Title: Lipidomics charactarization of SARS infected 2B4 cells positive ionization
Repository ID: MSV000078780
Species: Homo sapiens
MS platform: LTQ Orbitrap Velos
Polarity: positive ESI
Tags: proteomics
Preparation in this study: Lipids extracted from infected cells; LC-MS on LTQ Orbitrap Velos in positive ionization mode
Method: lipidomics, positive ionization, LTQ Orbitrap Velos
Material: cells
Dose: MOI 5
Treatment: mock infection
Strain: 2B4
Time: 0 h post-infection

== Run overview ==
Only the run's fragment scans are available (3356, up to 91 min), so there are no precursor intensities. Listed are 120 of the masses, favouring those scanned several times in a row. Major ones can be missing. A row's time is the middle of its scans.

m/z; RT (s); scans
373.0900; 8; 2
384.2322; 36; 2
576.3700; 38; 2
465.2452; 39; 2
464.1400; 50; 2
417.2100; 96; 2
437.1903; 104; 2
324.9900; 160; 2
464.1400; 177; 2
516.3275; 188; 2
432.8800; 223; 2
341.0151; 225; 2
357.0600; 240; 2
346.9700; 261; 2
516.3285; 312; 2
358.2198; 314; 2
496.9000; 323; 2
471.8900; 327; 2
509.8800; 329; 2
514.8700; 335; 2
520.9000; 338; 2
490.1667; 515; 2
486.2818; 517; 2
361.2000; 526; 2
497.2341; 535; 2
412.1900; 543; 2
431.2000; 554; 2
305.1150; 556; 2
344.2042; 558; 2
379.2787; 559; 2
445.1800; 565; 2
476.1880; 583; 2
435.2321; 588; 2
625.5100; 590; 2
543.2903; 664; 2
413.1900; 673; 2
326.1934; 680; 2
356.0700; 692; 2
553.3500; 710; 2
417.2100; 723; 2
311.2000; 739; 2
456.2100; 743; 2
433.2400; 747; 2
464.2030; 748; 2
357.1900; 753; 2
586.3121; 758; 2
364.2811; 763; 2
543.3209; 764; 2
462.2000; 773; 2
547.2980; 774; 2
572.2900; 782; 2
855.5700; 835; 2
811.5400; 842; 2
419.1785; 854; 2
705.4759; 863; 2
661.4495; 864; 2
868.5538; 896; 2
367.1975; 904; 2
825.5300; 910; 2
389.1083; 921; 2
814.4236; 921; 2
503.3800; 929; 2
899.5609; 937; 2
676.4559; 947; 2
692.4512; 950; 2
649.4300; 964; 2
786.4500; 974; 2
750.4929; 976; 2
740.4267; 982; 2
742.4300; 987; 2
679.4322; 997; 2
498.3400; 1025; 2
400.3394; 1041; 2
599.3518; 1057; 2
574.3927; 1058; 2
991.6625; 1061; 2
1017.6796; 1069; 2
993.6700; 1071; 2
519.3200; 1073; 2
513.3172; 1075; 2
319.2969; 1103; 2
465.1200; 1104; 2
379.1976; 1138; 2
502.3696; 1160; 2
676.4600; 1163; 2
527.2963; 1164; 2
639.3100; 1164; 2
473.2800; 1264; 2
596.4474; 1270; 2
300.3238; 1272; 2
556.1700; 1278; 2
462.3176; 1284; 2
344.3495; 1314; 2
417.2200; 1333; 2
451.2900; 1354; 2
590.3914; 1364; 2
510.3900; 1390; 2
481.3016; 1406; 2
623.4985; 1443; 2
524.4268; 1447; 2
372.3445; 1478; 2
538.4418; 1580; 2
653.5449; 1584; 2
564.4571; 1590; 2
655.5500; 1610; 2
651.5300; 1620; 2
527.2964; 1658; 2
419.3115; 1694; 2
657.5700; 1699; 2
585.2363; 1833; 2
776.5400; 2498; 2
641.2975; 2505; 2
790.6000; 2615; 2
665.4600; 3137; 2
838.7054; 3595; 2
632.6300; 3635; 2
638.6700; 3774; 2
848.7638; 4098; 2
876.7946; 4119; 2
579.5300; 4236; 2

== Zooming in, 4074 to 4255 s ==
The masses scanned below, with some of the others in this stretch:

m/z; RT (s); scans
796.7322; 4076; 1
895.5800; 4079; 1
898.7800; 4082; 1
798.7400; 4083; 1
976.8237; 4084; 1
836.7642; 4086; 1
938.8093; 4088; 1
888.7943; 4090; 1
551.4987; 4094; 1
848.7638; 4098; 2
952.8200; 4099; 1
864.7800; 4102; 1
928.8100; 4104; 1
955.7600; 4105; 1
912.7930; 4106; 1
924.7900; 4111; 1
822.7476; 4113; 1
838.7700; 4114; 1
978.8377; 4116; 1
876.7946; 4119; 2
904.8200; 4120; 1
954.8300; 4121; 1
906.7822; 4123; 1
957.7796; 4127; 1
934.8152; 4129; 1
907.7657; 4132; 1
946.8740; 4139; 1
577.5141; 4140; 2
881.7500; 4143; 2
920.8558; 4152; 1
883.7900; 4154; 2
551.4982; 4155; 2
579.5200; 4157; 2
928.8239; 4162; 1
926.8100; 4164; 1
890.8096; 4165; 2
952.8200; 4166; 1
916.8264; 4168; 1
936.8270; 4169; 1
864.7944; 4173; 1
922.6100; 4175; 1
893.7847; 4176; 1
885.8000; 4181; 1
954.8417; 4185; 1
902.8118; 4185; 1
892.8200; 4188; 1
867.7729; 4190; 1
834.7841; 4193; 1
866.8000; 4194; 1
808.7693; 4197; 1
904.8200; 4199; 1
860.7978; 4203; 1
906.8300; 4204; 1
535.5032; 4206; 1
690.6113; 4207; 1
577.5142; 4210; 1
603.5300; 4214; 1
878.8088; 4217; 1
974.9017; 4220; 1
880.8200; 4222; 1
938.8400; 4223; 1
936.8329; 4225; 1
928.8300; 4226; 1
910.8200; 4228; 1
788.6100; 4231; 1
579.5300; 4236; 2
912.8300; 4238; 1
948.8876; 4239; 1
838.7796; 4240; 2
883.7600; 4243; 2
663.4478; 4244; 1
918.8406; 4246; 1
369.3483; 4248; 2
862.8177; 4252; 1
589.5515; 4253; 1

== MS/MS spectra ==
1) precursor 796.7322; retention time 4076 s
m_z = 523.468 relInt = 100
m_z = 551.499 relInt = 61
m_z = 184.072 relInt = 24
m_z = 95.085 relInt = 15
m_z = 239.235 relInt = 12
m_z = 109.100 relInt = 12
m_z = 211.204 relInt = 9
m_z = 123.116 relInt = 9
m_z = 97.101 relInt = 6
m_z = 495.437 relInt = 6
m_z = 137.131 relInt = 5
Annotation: triacylglycerol; TG 46:0; C49H94O6; [M+NH4]+.
Fragment ions: 95.085 = C7H11+; 97.101 = C7H13+; 109.100 = C8H13+; 123.116 = C9H15+; 137.131 = C10H17+; 211.204 = C14H27O+; 239.235 = C16H31O+; 495.437 = C31H59O4+; 523.468 = C33H63O4+; 551.499 = C35H67O4+

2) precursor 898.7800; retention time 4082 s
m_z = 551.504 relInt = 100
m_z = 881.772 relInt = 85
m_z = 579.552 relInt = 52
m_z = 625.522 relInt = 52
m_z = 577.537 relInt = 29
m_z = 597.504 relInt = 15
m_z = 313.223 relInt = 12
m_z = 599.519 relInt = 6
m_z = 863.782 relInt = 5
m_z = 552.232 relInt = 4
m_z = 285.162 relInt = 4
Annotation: Composition C57H104NO6+; not identified further. Confidence 0.92.
Fragment ions: 285.162 = C22H21+; 551.504 = C38H65NO+•; 597.504 = C36H69O6+; 599.519 = C36H71O6+

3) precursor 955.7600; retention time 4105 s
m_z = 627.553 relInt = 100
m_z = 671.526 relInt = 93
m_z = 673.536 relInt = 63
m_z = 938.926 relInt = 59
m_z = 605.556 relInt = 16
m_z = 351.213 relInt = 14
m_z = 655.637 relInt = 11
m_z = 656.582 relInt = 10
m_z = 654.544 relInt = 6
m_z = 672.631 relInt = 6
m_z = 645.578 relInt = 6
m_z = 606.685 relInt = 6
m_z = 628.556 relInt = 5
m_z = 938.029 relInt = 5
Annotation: Best ion formula, uncertain: C61H104NaO6+.
Fragment ions: 351.213 = C20H31O5+; 605.556 = C41H74NaO+; 627.553 = C38H75O6+; 645.578 = C42H77O4+; 673.536 = C42H73O6+

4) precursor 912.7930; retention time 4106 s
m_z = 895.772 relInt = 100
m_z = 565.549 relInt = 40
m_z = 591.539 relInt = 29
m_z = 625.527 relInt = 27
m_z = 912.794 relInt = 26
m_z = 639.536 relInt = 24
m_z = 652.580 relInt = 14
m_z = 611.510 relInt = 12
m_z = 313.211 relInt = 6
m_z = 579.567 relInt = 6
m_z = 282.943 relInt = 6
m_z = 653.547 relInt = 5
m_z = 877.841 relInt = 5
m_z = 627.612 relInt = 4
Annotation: Composition C58H106NO6+; not identified further. Confidence 0.98.
Fragment ions: 579.567 = C38H75O3+; 652.580 = C40H78NO5+; 653.547 = C43H73O4+; 895.772 = C58H103O6+ (loss of NH3); 912.794 = precursor

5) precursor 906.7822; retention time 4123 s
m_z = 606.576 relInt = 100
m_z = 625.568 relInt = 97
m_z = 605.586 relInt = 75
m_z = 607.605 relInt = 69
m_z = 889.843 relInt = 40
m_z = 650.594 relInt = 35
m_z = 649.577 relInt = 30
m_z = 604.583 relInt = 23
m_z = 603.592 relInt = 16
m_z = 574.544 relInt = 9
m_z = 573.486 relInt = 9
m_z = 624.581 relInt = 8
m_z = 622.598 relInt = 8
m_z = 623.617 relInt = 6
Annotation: Best ion formula, uncertain: C59H104NO5+. Another ion of the same compound would help confirm this.

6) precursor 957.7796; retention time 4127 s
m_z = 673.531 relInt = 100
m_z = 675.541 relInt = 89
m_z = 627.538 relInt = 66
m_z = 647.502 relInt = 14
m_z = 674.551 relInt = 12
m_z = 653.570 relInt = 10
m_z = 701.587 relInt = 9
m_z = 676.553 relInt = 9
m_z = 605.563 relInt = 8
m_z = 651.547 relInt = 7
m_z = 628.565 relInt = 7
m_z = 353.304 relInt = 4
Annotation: Composition C61H106NaO6+; not identified further. A better scan would help confirm this.

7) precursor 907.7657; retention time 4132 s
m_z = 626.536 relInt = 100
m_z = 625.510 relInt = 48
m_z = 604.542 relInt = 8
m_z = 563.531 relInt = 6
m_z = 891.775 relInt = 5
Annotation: Best ion formula, uncertain: C59H103O6+. Much of the strong signal is not assigned to this ion.

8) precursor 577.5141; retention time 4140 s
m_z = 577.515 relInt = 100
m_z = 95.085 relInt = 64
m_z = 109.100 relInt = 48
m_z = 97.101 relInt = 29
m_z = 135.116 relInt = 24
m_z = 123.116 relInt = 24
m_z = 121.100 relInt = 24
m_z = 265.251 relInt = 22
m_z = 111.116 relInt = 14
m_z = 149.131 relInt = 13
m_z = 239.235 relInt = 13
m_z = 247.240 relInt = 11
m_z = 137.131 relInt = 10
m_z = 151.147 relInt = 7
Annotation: Composition C37H69O4+; not identified further. Confidence 1.00. Class: Glycerolipids.
Fragment ions: 95.085 = C7H11+; 97.101 = C7H13+; 109.100 = C8H13+; 111.116 = C8H15+; 121.100 = C9H13+; 123.116 = C9H15+; 135.116 = C10H15+; 137.131 = C10H17+; 149.131 = C11H17+; 151.147 = C11H19+; 239.235 = C16H31O+; 247.240 = C18H31+; 265.251 = C18H33O+; 577.515 = precursor

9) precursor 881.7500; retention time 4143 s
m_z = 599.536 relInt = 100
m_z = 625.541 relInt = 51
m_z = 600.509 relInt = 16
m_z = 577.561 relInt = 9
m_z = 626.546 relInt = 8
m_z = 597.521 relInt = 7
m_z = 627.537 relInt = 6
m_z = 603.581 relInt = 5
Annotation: Ion C55H102NaO6+, likely [M+Na]+ of C55H102O6; structure open. Confidence 0.91. Class: Glycerolipids. A better scan would help confirm this.
Fragment ions: 597.521 = C40H69O3+; 599.536 = C40H71O3+; 600.509 = C39H68O4+•

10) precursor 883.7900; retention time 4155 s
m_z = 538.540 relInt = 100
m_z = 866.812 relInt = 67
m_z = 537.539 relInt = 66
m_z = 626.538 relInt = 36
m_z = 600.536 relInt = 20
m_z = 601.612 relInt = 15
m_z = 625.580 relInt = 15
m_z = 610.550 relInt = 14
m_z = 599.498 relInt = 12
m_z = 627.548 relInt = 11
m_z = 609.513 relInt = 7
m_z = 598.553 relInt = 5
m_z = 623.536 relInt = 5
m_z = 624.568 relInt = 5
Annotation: Best ion formula, uncertain: C57H104NO5+. The selected precursor is its M+1 isotope peak.

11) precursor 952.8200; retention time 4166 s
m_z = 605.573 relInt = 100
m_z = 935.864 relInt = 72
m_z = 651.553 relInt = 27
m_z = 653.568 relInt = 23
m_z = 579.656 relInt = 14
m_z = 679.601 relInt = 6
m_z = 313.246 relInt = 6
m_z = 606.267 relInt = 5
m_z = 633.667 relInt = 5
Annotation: Best ion formula, uncertain: C61H110NO6+. A better scan would help confirm this.

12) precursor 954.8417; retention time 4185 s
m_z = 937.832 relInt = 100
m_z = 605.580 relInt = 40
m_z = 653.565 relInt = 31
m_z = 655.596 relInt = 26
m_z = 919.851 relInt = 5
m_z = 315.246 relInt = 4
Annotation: Best ion formula, uncertain: C61H112NO6+. A better scan would help confirm this. Much of the strong signal is not assigned to this ion.

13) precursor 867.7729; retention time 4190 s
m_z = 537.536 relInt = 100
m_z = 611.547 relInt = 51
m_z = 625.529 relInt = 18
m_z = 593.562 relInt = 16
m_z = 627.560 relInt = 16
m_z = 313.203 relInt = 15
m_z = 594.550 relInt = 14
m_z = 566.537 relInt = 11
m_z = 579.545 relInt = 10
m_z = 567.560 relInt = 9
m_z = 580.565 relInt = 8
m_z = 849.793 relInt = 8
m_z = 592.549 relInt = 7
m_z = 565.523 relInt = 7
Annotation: Composition C57H103O5+; not identified further. Confidence 0.90.
Fragment ions: 537.536 = C39H69+; 566.537 = C40H70O+•; 579.545 = C41H71O+; 593.562 = C42H73O+

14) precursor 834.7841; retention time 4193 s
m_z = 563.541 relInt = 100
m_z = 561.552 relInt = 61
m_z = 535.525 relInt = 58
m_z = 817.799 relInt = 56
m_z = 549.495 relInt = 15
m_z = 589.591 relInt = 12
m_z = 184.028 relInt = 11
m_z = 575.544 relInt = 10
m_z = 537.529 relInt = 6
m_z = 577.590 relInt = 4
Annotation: Best ion formula, uncertain: C53H104NO5+.

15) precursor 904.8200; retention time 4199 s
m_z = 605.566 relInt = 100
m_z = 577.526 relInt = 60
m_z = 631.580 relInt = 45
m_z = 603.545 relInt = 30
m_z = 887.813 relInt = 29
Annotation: Best ion formula, uncertain: C57H108NO6+. The selected precursor is its M+2 isotope peak.

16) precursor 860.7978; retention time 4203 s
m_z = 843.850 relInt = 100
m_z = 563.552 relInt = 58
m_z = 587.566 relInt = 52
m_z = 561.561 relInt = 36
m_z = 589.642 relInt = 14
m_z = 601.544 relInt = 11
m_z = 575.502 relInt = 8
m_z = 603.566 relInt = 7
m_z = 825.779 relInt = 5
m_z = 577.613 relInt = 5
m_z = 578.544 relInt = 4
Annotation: Composition C55H106NO5+; not identified further. A better scan would help confirm this.

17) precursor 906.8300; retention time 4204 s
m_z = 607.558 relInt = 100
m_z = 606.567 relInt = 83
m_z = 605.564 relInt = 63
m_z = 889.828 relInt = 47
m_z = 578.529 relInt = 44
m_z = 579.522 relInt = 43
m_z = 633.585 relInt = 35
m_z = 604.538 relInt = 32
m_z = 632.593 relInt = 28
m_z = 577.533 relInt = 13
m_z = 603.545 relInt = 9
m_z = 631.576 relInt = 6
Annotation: Best ion formula, uncertain: C57H110NO6+. The selected precursor is its M+2 isotope peak.

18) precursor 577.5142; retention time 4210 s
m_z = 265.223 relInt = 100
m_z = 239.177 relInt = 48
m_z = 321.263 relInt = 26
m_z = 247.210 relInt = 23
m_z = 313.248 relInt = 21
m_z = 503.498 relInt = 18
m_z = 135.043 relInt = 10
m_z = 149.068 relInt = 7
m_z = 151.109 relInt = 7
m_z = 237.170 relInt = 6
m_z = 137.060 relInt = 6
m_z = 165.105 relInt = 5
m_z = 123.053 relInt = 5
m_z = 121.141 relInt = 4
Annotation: Best ion formula, uncertain: C37H69O4+. A better scan would help confirm this.

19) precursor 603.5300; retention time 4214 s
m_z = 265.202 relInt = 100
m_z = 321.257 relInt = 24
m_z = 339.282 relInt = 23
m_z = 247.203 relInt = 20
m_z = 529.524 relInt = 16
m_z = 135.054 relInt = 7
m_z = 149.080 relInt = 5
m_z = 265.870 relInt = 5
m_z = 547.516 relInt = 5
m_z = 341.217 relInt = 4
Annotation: Best ion formula, uncertain: C39H71O4+.

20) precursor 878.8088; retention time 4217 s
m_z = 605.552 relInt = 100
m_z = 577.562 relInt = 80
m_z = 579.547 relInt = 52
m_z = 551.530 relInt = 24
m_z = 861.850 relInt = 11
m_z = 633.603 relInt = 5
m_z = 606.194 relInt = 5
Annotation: Best ion formula, uncertain: C55H108NO6+. A better scan would help confirm this.

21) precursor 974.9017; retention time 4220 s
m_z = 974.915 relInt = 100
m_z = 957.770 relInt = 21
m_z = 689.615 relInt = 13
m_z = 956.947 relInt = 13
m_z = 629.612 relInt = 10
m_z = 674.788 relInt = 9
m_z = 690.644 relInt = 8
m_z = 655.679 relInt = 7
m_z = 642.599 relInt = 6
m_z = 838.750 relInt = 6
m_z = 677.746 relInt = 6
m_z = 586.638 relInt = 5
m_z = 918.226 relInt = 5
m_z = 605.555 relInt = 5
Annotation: Best ion formula, uncertain: C62H120NO6+.

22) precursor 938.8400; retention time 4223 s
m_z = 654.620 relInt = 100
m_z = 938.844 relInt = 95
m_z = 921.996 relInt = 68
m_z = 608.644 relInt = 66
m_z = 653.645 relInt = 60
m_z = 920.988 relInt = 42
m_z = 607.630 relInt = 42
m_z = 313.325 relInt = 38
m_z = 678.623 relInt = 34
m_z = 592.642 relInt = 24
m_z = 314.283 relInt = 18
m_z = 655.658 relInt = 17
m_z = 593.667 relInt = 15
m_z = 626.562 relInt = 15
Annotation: Best ion formula, uncertain: C61H110NO5+. The selected precursor is its M+2 isotope peak.

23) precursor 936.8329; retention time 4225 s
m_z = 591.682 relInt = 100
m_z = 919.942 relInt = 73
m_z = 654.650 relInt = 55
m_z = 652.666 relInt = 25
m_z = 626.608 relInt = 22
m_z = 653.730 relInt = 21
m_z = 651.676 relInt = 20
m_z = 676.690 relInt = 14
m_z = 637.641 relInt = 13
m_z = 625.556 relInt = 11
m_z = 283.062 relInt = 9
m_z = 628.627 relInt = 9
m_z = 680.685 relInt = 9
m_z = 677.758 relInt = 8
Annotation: Best ion formula, uncertain: C61H110NO5+. A better scan would help confirm this.

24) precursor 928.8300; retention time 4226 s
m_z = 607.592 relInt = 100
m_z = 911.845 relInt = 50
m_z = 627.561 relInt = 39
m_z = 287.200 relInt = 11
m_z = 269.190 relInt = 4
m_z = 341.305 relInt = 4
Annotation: Best ion formula, uncertain: C59H110NO6+.

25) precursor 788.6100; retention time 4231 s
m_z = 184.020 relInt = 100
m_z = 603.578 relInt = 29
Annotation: Best ion formula, uncertain: C44H87NO8P+. A better scan would help confirm this.

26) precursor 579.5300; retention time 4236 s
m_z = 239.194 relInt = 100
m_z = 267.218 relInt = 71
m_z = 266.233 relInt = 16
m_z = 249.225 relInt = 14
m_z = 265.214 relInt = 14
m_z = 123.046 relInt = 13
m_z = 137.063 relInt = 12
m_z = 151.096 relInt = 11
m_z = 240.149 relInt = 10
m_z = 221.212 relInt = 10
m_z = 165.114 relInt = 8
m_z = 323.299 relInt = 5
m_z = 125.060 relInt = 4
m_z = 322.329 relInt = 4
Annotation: Composition C37H71O4+; not identified further. A better scan would help confirm this.

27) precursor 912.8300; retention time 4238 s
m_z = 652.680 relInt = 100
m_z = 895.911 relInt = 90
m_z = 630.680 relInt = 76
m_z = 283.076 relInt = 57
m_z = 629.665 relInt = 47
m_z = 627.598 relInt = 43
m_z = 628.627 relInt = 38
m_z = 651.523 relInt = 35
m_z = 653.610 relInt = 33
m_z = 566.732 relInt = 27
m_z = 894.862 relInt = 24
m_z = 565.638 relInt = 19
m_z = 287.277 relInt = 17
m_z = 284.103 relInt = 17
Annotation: Best ion formula, uncertain: C59H110NO5+. A better scan would help confirm this.

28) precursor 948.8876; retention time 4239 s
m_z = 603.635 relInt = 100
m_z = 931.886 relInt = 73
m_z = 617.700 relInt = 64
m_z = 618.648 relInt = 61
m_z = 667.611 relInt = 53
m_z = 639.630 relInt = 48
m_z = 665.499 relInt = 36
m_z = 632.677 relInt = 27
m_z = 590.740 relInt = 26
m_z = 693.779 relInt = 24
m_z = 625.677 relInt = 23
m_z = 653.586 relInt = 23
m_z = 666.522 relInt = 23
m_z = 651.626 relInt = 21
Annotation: Composition C60H118NO6+; not identified further.

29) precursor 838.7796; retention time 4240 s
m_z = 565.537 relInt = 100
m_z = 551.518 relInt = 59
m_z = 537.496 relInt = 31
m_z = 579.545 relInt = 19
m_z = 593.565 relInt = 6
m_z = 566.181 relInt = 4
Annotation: Best ion formula, uncertain: C52H104NO6+. A better scan would help confirm this.

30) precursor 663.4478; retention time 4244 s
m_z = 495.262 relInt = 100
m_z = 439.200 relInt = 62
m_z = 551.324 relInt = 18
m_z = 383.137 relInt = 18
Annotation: Likely Tris(2,4-di-tert-butylphenyl)phosphate, CC(C)(C)c1ccc(OP(=O)(Oc2ccc(C(C)(C)C)cc2C(C)(C)C)Oc2ccc(C(C)(C)C)cc2C(C)(C)C)c(C(C)(C)C)c1 or a close isomer (C42H63O4P, [M+H]+). Confidence 0.83.
Candidates for C42H63O4P [M+H]+, with the chance of each: Tris(2,4-di-tert-butylphenyl)phosphate, CC(C)(C)c1ccc(OP(=O)(Oc2ccc(C(C)(C)C)cc2C(C)(C)C)Oc2ccc(C(C)(C)C)cc2C(C)(C)C)c(C(C)(C)C)c1 43%; tris(3,5-ditert-butylphenyl) phosphate, CC(C)(C)c1cc(OP(=O)(Oc2cc(C(C)(C)C)cc(C(C)(C)C)c2)Oc2cc(C(C)(C)C)cc(C(C)(C)C)c2)cc(C(C)(C)C)c1 3%; none of these 54%
Fragment ions: 383.137 = C22H24O4P+; 439.200 = C26H32O4P+; 495.262 = C30H40O4P+ (loss of C12H24); 551.324 = C34H48O4P+ (loss of C8H16)

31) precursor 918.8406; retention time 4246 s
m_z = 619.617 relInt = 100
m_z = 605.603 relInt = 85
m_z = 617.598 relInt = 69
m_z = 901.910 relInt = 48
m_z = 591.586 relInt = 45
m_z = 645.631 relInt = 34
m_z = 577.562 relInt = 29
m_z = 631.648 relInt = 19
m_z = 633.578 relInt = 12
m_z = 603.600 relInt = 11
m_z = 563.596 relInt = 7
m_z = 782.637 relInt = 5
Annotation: Best ion formula, uncertain: C58H112NO6+. A better scan would help confirm this.

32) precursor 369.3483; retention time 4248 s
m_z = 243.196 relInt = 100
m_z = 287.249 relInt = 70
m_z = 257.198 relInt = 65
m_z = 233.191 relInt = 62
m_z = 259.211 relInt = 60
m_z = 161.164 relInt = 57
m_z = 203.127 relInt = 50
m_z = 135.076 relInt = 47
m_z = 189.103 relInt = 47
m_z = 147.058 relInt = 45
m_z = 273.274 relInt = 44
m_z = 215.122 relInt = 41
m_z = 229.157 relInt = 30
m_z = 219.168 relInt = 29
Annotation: Composition C27H45+; not identified further. A better scan would help confirm this. Much of the strong signal is not assigned to this ion.

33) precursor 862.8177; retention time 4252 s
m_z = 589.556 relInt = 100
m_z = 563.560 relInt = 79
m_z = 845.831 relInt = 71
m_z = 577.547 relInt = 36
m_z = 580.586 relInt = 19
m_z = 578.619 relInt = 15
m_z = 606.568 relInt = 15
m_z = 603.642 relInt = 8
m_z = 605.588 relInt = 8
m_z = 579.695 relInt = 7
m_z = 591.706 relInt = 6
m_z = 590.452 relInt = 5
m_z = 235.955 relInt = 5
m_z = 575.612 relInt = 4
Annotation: Composition C55H108NO5+; not identified further. A better scan would help confirm this.

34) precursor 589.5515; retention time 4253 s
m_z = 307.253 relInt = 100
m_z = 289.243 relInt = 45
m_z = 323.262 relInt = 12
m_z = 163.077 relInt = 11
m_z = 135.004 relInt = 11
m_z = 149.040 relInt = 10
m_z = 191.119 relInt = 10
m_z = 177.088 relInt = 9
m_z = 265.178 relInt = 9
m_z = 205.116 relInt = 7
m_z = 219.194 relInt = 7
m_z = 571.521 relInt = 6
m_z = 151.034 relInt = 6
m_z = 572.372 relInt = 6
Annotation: Best ion formula, uncertain: C39H73O3+. A better scan would help confirm this. Much of the strong signal is not assigned to this ion.

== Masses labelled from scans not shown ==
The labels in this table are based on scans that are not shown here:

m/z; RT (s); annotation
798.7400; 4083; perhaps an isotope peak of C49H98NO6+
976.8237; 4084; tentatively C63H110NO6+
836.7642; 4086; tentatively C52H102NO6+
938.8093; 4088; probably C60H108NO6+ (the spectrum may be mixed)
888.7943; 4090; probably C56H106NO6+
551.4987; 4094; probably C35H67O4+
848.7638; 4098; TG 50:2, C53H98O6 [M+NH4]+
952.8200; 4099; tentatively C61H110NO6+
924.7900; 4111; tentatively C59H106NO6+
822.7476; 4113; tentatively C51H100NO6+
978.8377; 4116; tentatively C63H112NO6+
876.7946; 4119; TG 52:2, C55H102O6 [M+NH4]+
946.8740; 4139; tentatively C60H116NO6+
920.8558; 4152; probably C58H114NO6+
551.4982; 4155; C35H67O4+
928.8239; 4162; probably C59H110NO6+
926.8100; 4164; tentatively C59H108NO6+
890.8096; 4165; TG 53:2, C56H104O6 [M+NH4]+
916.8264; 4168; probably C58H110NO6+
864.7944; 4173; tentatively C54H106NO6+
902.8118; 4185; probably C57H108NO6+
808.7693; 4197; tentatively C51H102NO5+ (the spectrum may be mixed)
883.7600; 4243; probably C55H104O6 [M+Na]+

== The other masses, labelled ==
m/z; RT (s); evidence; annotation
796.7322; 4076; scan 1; TG 46:0, C49H94O6 [M+NH4]+
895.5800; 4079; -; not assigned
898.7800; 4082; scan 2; C57H104NO6+
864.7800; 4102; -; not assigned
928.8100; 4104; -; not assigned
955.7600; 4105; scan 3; tentatively C61H104NaO6+
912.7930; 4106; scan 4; C58H106NO6+
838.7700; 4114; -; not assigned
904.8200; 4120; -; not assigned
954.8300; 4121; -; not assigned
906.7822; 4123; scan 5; tentatively C59H104NO5+
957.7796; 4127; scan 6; probably C61H106NaO6+
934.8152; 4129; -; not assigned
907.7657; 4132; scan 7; tentatively C59H103O6+ (the spectrum may be mixed)
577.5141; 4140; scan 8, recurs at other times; C37H69O4+ (perhaps background, or a peak's tail)
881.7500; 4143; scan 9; probably C55H102O6 [M+Na]+
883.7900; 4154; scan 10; perhaps an isotope peak of C57H104NO5+
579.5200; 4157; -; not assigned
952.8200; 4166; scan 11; tentatively C61H110NO6+
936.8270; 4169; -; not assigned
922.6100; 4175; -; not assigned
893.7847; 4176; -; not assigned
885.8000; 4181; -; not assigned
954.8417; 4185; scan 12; tentatively C61H112NO6+ (the spectrum may be mixed)
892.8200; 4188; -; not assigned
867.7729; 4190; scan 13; C57H103O5+
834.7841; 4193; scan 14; tentatively C53H104NO5+
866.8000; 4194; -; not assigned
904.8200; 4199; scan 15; perhaps an isotope peak of C57H108NO6+
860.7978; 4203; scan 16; probably C55H106NO5+
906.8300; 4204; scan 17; perhaps an isotope peak of C57H110NO6+
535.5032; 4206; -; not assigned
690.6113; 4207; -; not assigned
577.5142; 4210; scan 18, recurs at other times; tentatively C37H69O4+ (perhaps background, or a peak's tail)
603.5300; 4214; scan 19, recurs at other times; tentatively C39H71O4+ (perhaps background, or a peak's tail)
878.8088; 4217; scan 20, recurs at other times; tentatively C55H108NO6+ (perhaps background, or a peak's tail)
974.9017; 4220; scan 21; tentatively C62H120NO6+
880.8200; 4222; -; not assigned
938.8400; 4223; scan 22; perhaps an isotope peak of C61H110NO5+
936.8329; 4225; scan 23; tentatively C61H110NO5+
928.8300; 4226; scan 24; tentatively C59H110NO6+
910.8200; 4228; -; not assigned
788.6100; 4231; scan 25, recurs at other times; tentatively C44H87NO8P+ (perhaps background, or a peak's tail)
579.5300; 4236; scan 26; probably C37H71O4+
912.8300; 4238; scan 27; tentatively C59H110NO5+
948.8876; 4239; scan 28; probably C60H118NO6+
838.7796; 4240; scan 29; tentatively C52H104NO6+
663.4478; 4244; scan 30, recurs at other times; likely Tris(2,4-di-tert-butylphenyl)phosphate or an isomer, C42H63O4P [M+H]+, usually a lab contaminant (perhaps background, or a peak's tail)
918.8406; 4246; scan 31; tentatively C58H112NO6+
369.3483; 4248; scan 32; probably C27H45+ (the spectrum may be mixed)
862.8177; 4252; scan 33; probably C55H108NO5+
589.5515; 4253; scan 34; tentatively C39H73O3+ (the spectrum may be mixed)